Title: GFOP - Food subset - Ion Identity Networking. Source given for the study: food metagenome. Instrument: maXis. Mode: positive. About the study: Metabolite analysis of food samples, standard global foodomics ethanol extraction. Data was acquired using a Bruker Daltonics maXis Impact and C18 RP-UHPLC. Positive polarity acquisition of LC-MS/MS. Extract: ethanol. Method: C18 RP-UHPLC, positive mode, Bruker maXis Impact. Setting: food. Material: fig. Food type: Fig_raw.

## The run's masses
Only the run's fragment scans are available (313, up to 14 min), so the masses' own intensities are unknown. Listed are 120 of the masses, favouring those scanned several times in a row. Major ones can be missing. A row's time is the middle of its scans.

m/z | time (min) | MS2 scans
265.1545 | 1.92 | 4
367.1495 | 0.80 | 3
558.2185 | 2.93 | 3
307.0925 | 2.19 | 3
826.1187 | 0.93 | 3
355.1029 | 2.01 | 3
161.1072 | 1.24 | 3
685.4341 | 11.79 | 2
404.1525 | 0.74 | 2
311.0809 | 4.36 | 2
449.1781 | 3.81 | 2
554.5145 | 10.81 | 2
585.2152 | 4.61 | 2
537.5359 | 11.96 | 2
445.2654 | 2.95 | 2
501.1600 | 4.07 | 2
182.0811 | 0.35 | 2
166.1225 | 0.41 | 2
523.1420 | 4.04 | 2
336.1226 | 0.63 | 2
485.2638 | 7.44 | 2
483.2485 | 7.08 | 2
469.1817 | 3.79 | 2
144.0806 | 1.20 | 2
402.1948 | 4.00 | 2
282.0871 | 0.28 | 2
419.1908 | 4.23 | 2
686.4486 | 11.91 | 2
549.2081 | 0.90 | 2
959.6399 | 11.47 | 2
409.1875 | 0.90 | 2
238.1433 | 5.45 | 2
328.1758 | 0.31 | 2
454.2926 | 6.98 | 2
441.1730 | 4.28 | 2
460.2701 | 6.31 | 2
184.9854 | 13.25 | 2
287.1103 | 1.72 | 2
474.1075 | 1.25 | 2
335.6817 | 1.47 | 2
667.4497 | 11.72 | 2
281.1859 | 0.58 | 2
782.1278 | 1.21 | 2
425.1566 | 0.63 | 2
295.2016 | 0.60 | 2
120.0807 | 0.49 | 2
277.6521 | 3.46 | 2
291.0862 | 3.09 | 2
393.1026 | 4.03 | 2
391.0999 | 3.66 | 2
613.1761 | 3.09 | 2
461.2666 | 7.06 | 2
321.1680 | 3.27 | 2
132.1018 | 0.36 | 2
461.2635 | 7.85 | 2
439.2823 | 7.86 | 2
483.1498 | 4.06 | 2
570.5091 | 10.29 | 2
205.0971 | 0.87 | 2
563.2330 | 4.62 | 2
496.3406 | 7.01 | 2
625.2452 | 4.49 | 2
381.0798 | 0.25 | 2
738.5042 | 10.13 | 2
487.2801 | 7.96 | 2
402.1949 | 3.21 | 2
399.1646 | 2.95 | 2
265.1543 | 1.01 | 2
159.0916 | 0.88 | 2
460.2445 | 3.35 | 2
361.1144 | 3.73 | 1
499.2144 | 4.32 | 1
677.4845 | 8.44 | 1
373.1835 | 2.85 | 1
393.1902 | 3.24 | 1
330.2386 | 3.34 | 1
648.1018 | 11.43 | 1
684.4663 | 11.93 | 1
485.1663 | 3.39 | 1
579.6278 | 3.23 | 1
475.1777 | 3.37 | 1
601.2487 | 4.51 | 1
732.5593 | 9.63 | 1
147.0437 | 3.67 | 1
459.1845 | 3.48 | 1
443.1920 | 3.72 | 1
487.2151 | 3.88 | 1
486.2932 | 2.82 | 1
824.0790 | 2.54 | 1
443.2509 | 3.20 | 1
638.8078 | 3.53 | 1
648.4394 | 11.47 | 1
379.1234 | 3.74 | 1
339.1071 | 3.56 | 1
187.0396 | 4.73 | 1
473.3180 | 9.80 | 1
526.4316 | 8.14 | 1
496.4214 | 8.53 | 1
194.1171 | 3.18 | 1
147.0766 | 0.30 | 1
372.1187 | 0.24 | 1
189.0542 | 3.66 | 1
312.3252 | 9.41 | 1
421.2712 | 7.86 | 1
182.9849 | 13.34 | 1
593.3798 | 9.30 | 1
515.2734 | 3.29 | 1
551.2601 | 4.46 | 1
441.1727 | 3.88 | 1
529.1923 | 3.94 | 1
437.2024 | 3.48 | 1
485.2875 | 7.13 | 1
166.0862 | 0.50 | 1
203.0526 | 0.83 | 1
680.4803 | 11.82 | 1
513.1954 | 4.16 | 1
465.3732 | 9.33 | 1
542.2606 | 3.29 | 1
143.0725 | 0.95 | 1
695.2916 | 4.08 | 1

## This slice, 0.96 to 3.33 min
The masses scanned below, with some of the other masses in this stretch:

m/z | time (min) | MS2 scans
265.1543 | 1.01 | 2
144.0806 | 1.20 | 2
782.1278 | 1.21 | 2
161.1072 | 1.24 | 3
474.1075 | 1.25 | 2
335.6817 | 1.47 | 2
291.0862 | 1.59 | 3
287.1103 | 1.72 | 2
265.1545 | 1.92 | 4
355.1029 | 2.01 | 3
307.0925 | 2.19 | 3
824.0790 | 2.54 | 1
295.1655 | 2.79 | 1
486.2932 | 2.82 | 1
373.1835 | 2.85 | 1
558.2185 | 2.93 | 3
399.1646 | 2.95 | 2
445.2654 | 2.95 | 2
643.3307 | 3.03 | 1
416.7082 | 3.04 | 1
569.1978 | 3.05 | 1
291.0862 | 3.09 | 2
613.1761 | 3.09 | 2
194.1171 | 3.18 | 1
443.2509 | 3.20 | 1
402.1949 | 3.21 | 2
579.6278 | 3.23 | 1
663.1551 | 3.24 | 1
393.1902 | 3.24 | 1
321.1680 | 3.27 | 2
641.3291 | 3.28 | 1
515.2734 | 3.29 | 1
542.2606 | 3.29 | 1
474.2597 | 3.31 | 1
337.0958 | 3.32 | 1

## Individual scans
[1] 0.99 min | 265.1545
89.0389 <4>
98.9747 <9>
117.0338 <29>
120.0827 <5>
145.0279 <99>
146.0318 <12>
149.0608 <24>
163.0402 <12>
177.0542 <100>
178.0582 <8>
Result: Feruloylputrescine, COc1cc(C=CC(=O)NCCCCN)ccc1O or a close isomer (C14H20N2O3, [M+H]+). Estimated probability 0.97. Class: Cinnamic acids and derivatives.
Possible structures for C14H20N2O3 [M+H]+ (probability):
Feruloylputrescine, COc1cc(C=CC(=O)NCCCCN)ccc1O 0.48
something else 0.52
Peak assignments:
89.0389 = C7H5+
117.0338 = C8H5O+
145.0279 = C9H5O2+
177.0542 = C10H9O3+ (C4H12N2 lost)

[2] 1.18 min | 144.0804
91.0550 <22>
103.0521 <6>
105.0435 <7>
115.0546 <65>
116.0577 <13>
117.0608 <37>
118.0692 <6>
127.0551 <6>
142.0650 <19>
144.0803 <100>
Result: Composition C10H10N+; not identified further. Estimated probability 0.92. Class: Indoles and derivatives. This scan alone may not settle the call.
Peak assignments:
91.0550 = C7H7+ (C3H3N lost)
115.0546 = C9H7+ (CH3N lost)
144.0803 = C10H10N+ precursor

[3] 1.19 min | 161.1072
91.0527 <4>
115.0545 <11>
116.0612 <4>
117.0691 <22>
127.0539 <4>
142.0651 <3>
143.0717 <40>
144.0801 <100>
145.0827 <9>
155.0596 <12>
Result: [M+H]+ of C10H12N2, probably Tryptamine, NCCc1c[nH]c2ccccc12. Estimated probability 0.83. Class: Indoles and derivatives.
Possible structures for C10H12N2 [M+H]+ (probability):
Tryptamine, NCCc1c[nH]c2ccccc12 0.83
something else 0.17
Peak assignments:
115.0545 = C9H7+ (CH6N2 lost)
117.0691 = C9H9+ (CH4N2 lost)
144.0801 = C10H10N+ (NH3 lost)

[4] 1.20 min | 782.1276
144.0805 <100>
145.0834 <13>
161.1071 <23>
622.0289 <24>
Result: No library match. No formula scored well. By mass alone: 161.1071 C10H13N2+, 144.0805 C10H10N+.

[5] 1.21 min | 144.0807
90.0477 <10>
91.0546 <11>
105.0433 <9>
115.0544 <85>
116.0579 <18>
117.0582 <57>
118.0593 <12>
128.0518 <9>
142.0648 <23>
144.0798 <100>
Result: Comes out with scan 3, and the two masses fit one molecule, C10H12N2, as [M+H]+ there and [M+H-NH3]+ here. The ion is then C10H10N+.

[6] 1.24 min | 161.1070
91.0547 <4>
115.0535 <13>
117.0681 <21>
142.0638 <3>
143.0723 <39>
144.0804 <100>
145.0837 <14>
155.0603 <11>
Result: [M+H]+ of C10H12N2, probably Tryptamine, NCCc1c[nH]c2ccccc12. Estimated probability 0.83. Class: Indoles and derivatives.
Possible structures for C10H12N2 [M+H]+ (probability):
Tryptamine, NCCc1c[nH]c2ccccc12 0.83
something else 0.17
Peak assignments:
115.0535 = C9H7+ (CH6N2 lost)
143.0723 = C10H9N+•
144.0804 = C10H10N+ (NH3 lost)

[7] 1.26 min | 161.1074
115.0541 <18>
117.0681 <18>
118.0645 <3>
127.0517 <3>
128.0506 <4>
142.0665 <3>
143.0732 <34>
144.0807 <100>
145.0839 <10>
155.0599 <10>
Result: Composition C10H13N2+; not identified further. Estimated probability 1.00. Class: Indoles and derivatives.
Peak assignments:
115.0541 = C9H7+ (CH6N2 lost)
143.0732 = C10H9N+•
144.0807 = C10H10N+ (NH3 lost)

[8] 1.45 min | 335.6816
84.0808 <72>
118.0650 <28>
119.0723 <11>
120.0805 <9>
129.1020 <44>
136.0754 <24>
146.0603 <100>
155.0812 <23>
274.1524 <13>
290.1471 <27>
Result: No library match. No formula scored well. By mass alone: 129.1020 C6H13N2O+, 120.0805 C8H10N+, 118.0650 C8H8N+, 84.0808 C5H10N+.

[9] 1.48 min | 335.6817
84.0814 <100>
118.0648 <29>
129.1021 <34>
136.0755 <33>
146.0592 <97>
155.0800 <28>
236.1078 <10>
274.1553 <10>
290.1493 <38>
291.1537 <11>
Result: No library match. No formula scored well. By mass alone: 129.1021 C6H13N2O+, 118.0648 C8H8N+, 84.0814 C5H10N+.

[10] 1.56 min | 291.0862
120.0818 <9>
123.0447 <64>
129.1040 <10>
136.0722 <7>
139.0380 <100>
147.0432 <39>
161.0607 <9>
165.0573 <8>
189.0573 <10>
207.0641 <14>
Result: Best ion formula, uncertain: C15H15O6+. This spectrum alone may not be enough to confirm it. Estimated probability 0.68.
Possible structures for C15H14O6 [M+H]+ (probability):
epicatechin, Oc1cc(O)c2c(c1)OC(c1ccc(O)c(O)c1)C(O)C2 0.39
something else 0.61
Peak assignments:
123.0447 = C7H7O2+
139.0380 = C7H7O3+
147.0432 = C9H7O2+
207.0641 = C11H11O4+ (C4H4O2 lost)

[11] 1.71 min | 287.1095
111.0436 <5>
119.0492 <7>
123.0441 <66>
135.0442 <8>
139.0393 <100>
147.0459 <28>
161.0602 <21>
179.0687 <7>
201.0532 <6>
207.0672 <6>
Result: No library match. Candidate ion formulas, none certain: C11H20NaO7+, score 0.19. By mass alone: 123.0441 C7H7O2+.

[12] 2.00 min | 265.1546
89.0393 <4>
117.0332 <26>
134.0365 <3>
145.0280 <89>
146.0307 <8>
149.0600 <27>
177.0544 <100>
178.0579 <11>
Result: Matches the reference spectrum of Feruloylputrescine. Formula C14H20N2O3, ion [M+H]+, structure C(CCN)CNC(=O)C=Cc1ccc(O)c(OC)c1. Compound class: Cinnamic acids and derivatives.
Peak assignments:
89.0393 = C7H5+
117.0332 = C8H5O+
145.0280 = C9H5O2+
149.0600 = C9H9O2+ from *C=Cc1ccc(O)c(OC)c1
177.0544 = C10H9O3+ feruloyl acylium

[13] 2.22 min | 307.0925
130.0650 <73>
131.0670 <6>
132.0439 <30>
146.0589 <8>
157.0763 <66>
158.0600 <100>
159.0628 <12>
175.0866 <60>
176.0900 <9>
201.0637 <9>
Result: Ion C14H15N2O6+, likely [M+H]+ of C14H14N2O6; structure open. Estimated probability 0.96.
Peak assignments:
130.0650 = C9H8N+
132.0439 = C8H6NO+
146.0589 = C9H8NO+
157.0763 = C10H9N2+
158.0600 = C10H8NO+
175.0866 = C10H11N2O+

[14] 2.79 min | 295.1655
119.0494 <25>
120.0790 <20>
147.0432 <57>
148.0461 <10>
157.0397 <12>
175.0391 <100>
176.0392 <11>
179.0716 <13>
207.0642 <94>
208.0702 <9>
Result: Composition C15H23N2O4+; not identified further. Estimated probability 0.99.
Peak assignments:
119.0494 = C8H7O+
147.0432 = C9H7O2+
157.0397 = C9H5N2O+
207.0642 = C11H11O4+ (C4H12N2 lost)

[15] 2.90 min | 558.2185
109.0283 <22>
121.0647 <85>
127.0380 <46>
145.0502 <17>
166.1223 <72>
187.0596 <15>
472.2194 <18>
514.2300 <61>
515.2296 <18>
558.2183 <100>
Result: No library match. No formula scored well. Neutral losses: CO2 to 514.2300, C3H2O3 to 472.2194. By mass alone: 121.0647 C8H9O+, 109.0283 C6H5O2+.

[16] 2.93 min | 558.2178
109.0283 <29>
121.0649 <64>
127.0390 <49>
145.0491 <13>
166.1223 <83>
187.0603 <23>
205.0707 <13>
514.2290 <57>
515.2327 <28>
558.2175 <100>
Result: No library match. No formula scored well. Neutral losses: CO2 to 514.2290. By mass alone: 127.0390 C6H7O3+, 121.0649 C8H9O+, 109.0283 C6H5O2+.

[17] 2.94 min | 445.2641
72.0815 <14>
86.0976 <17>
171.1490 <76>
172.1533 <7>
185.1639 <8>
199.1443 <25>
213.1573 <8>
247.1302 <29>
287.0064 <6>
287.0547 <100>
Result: Composition C20H37N4O7+; not identified further.

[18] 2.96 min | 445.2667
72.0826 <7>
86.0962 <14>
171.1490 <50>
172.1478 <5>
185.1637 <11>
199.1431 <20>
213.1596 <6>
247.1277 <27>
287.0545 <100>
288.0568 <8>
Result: Composition C20H37N4O7+; not identified further. Estimated probability 0.97.
Peak assignments:
86.0962 = C5H12N+
171.1490 = C9H19N2O+
185.1637 = C10H21N2O+
199.1431 = C10H19N2O2+
213.1596 = C11H21N2O2+
247.1277 = C10H19N2O5+

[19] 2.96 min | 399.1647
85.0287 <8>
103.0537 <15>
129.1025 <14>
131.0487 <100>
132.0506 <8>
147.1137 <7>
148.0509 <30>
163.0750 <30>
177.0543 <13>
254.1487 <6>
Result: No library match. No formula scored well. By mass alone: 129.1025 C6H13N2O+, 103.0537 C8H7+, 85.0287 C4H5O2+.

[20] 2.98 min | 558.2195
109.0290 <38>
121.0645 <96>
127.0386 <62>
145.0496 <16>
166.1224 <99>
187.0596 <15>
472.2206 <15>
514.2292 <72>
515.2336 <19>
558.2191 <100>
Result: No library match. No formula scored well. Neutral losses: CO2 to 514.2292, C3H2O3 to 472.2206. By mass alone: 166.1224 C10H16NO+, 145.0496 C6H9O4+, 121.0645 C8H9O+, 109.0290 C6H5O2+.

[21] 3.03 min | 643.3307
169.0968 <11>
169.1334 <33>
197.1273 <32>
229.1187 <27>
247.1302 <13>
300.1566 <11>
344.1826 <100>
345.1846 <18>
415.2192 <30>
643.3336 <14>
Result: Ion C28H47N6O11+, likely [M+H]+ of C28H46N6O11; structure open. Estimated probability 0.98. Class: Polypeptides.
Peak assignments:
169.0968 = C8H13N2O2+
169.1334 = C9H17N2O+
247.1302 = C11H15N6O+
415.2192 = C18H31N4O7+
643.3336 = C28H47N6O11+ precursor

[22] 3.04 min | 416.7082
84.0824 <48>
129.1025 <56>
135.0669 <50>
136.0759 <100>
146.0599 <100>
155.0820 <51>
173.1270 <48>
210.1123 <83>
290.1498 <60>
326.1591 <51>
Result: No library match. No formula scored well. By mass alone: 136.0759 C8H10NO+, 129.1025 C6H13N2O+.

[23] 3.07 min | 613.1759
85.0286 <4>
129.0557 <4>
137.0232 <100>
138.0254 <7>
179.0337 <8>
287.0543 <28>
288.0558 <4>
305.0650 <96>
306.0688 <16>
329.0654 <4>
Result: Composition C27H33O16+; not identified further. Estimated probability 1.00.
Peak assignments:
137.0232 = C7H5O3+
179.0337 = C9H7O4+
287.0543 = C15H11O6+
305.0650 = C15H13O7+

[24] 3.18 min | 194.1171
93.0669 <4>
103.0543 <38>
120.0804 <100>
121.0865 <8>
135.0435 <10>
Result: Tentatively Ethyl L-phenylalanate, CCOC(=O)C(N)Cc1ccccc1 (C11H15NO2, [M+H]+). Estimated probability 0.63. Class: Carboxylic acids and derivatives.
Possible structures for C11H15NO2 [M+H]+ (probability):
Ethyl L-phenylalanate, CCOC(=O)C(N)Cc1ccccc1 0.63
something else 0.37
Peak assignments:
103.0543 = C8H7+ (C3H9NO2 lost)
120.0804 = C8H10N+ (C3H6O2 lost)
135.0435 = C8H7O2+ (C3H9N lost)

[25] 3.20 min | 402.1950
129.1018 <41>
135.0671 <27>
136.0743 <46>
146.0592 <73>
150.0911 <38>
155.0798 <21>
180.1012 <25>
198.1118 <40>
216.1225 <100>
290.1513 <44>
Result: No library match. No formula scored well. By mass alone: 150.0911 C9H12NO+.

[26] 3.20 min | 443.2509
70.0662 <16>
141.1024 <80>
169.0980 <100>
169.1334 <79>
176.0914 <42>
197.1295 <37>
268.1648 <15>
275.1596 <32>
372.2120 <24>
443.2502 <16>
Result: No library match. No formula scored well. By mass alone: 169.1334 C9H17N2O+, 141.1024 C7H13N2O+.

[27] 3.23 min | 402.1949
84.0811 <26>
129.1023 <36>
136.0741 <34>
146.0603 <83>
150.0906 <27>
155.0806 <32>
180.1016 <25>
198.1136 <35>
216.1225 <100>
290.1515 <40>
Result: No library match. No formula scored well. By mass alone: 129.1023 C6H13N2O+, 84.0811 C5H10N+.

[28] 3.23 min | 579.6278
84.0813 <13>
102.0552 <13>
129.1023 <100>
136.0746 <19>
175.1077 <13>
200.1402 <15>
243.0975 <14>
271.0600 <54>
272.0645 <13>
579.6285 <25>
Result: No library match. No formula scored well. By mass alone: 129.1023 C6H13N2O+, 102.0552 C4H8NO2+, 84.0813 C5H10N+.

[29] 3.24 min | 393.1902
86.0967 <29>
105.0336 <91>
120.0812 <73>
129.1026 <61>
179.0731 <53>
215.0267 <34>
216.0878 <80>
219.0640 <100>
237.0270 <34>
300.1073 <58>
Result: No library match. No formula scored well. By mass alone: 129.1026 C6H13N2O+, 120.0812 C8H10N+, 86.0967 C5H12N+.

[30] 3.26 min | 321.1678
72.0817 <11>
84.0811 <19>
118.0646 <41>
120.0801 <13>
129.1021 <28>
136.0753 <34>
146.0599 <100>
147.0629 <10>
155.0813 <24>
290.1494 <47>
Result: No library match. No formula scored well. By mass alone: 155.0813 C7H11N2O2+, 129.1021 C6H13N2O+, 120.0801 C8H10N+, 118.0646 C8H8N+, 84.0811 C5H10N+.

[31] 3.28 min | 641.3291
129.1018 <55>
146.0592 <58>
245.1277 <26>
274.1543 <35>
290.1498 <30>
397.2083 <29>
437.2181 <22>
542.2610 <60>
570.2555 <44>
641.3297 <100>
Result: Ion C32H45N6O8+, likely [M+H]+ of C32H44N6O8; structure open. Estimated probability 0.90.
Peak assignments:
129.1018 = C6H13N2O+
146.0592 = C9H8NO+
245.1277 = C14H17N2O2+
274.1543 = C15H20N3O2+
290.1498 = C15H20N3O3+
397.2083 = C18H29N4O6+
542.2610 = C27H36N5O7+ (C5H9NO lost)
570.2555 = C28H36N5O8+ (C4H9N lost)
641.3297 = C32H45N6O8+ precursor

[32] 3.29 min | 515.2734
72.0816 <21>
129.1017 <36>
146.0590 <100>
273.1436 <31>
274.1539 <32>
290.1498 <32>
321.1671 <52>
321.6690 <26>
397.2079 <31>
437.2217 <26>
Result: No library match. No formula scored well.

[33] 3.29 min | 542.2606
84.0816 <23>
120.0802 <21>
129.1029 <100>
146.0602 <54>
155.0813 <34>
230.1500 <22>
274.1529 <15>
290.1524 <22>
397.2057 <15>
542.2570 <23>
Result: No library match. No formula scored well. By mass alone: 155.0813 C7H11N2O2+, 129.1029 C6H13N2O+, 120.0802 C8H10N+.

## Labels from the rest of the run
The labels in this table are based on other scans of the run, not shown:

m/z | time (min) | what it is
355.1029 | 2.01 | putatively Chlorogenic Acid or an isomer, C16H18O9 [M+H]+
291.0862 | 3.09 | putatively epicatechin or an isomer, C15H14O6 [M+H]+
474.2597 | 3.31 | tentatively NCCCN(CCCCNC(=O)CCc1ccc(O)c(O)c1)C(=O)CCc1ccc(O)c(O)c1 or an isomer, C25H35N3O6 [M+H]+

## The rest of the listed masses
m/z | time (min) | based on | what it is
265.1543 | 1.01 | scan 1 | Feruloylputrescine or an isomer, C14H20N2O3 [M+H]+
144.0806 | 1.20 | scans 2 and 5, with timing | probably [M+H-NH3]+ of the molecule that gives 161.1072 (likely Tryptamine)
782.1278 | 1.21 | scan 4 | not assigned
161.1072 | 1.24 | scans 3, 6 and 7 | likely Tryptamine, C10H12N2 [M+H]+
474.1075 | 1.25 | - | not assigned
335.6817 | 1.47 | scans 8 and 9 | not assigned
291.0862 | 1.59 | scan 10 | tentatively C15H15O6+
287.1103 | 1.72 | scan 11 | not assigned
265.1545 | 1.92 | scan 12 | putatively Feruloylputrescine, C14H20N2O3 [M+H]+
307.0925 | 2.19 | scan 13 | probably C14H14N2O6 [M+H]+
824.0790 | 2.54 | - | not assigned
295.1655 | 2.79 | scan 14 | C15H23N2O4+
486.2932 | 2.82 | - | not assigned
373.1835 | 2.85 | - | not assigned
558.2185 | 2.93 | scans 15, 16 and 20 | not assigned
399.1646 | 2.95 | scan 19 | not assigned
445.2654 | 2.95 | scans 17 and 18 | probably C20H37N4O7+
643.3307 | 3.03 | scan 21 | probably C28H46N6O11 [M+H]+
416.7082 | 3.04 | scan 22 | not assigned
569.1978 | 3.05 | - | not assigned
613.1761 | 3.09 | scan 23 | C27H33O16+
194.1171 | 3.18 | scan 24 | tentatively Ethyl L-phenylalanate, C11H15NO2 [M+H]+
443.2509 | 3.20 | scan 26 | not assigned
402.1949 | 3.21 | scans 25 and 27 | not assigned
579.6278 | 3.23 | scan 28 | not assigned
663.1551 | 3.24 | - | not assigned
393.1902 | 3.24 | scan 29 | not assigned
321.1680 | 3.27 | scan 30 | not assigned
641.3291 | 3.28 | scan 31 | probably C32H44N6O8 [M+H]+
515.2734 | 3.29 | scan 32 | not assigned
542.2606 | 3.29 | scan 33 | not assigned
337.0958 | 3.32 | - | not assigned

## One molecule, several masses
- At 1.24 min, 2 masses probably come from one molecule, likely Tryptamine (C10H12N2): 161.1072 [M+H]+ and 144.0806 [M+H-NH3]+.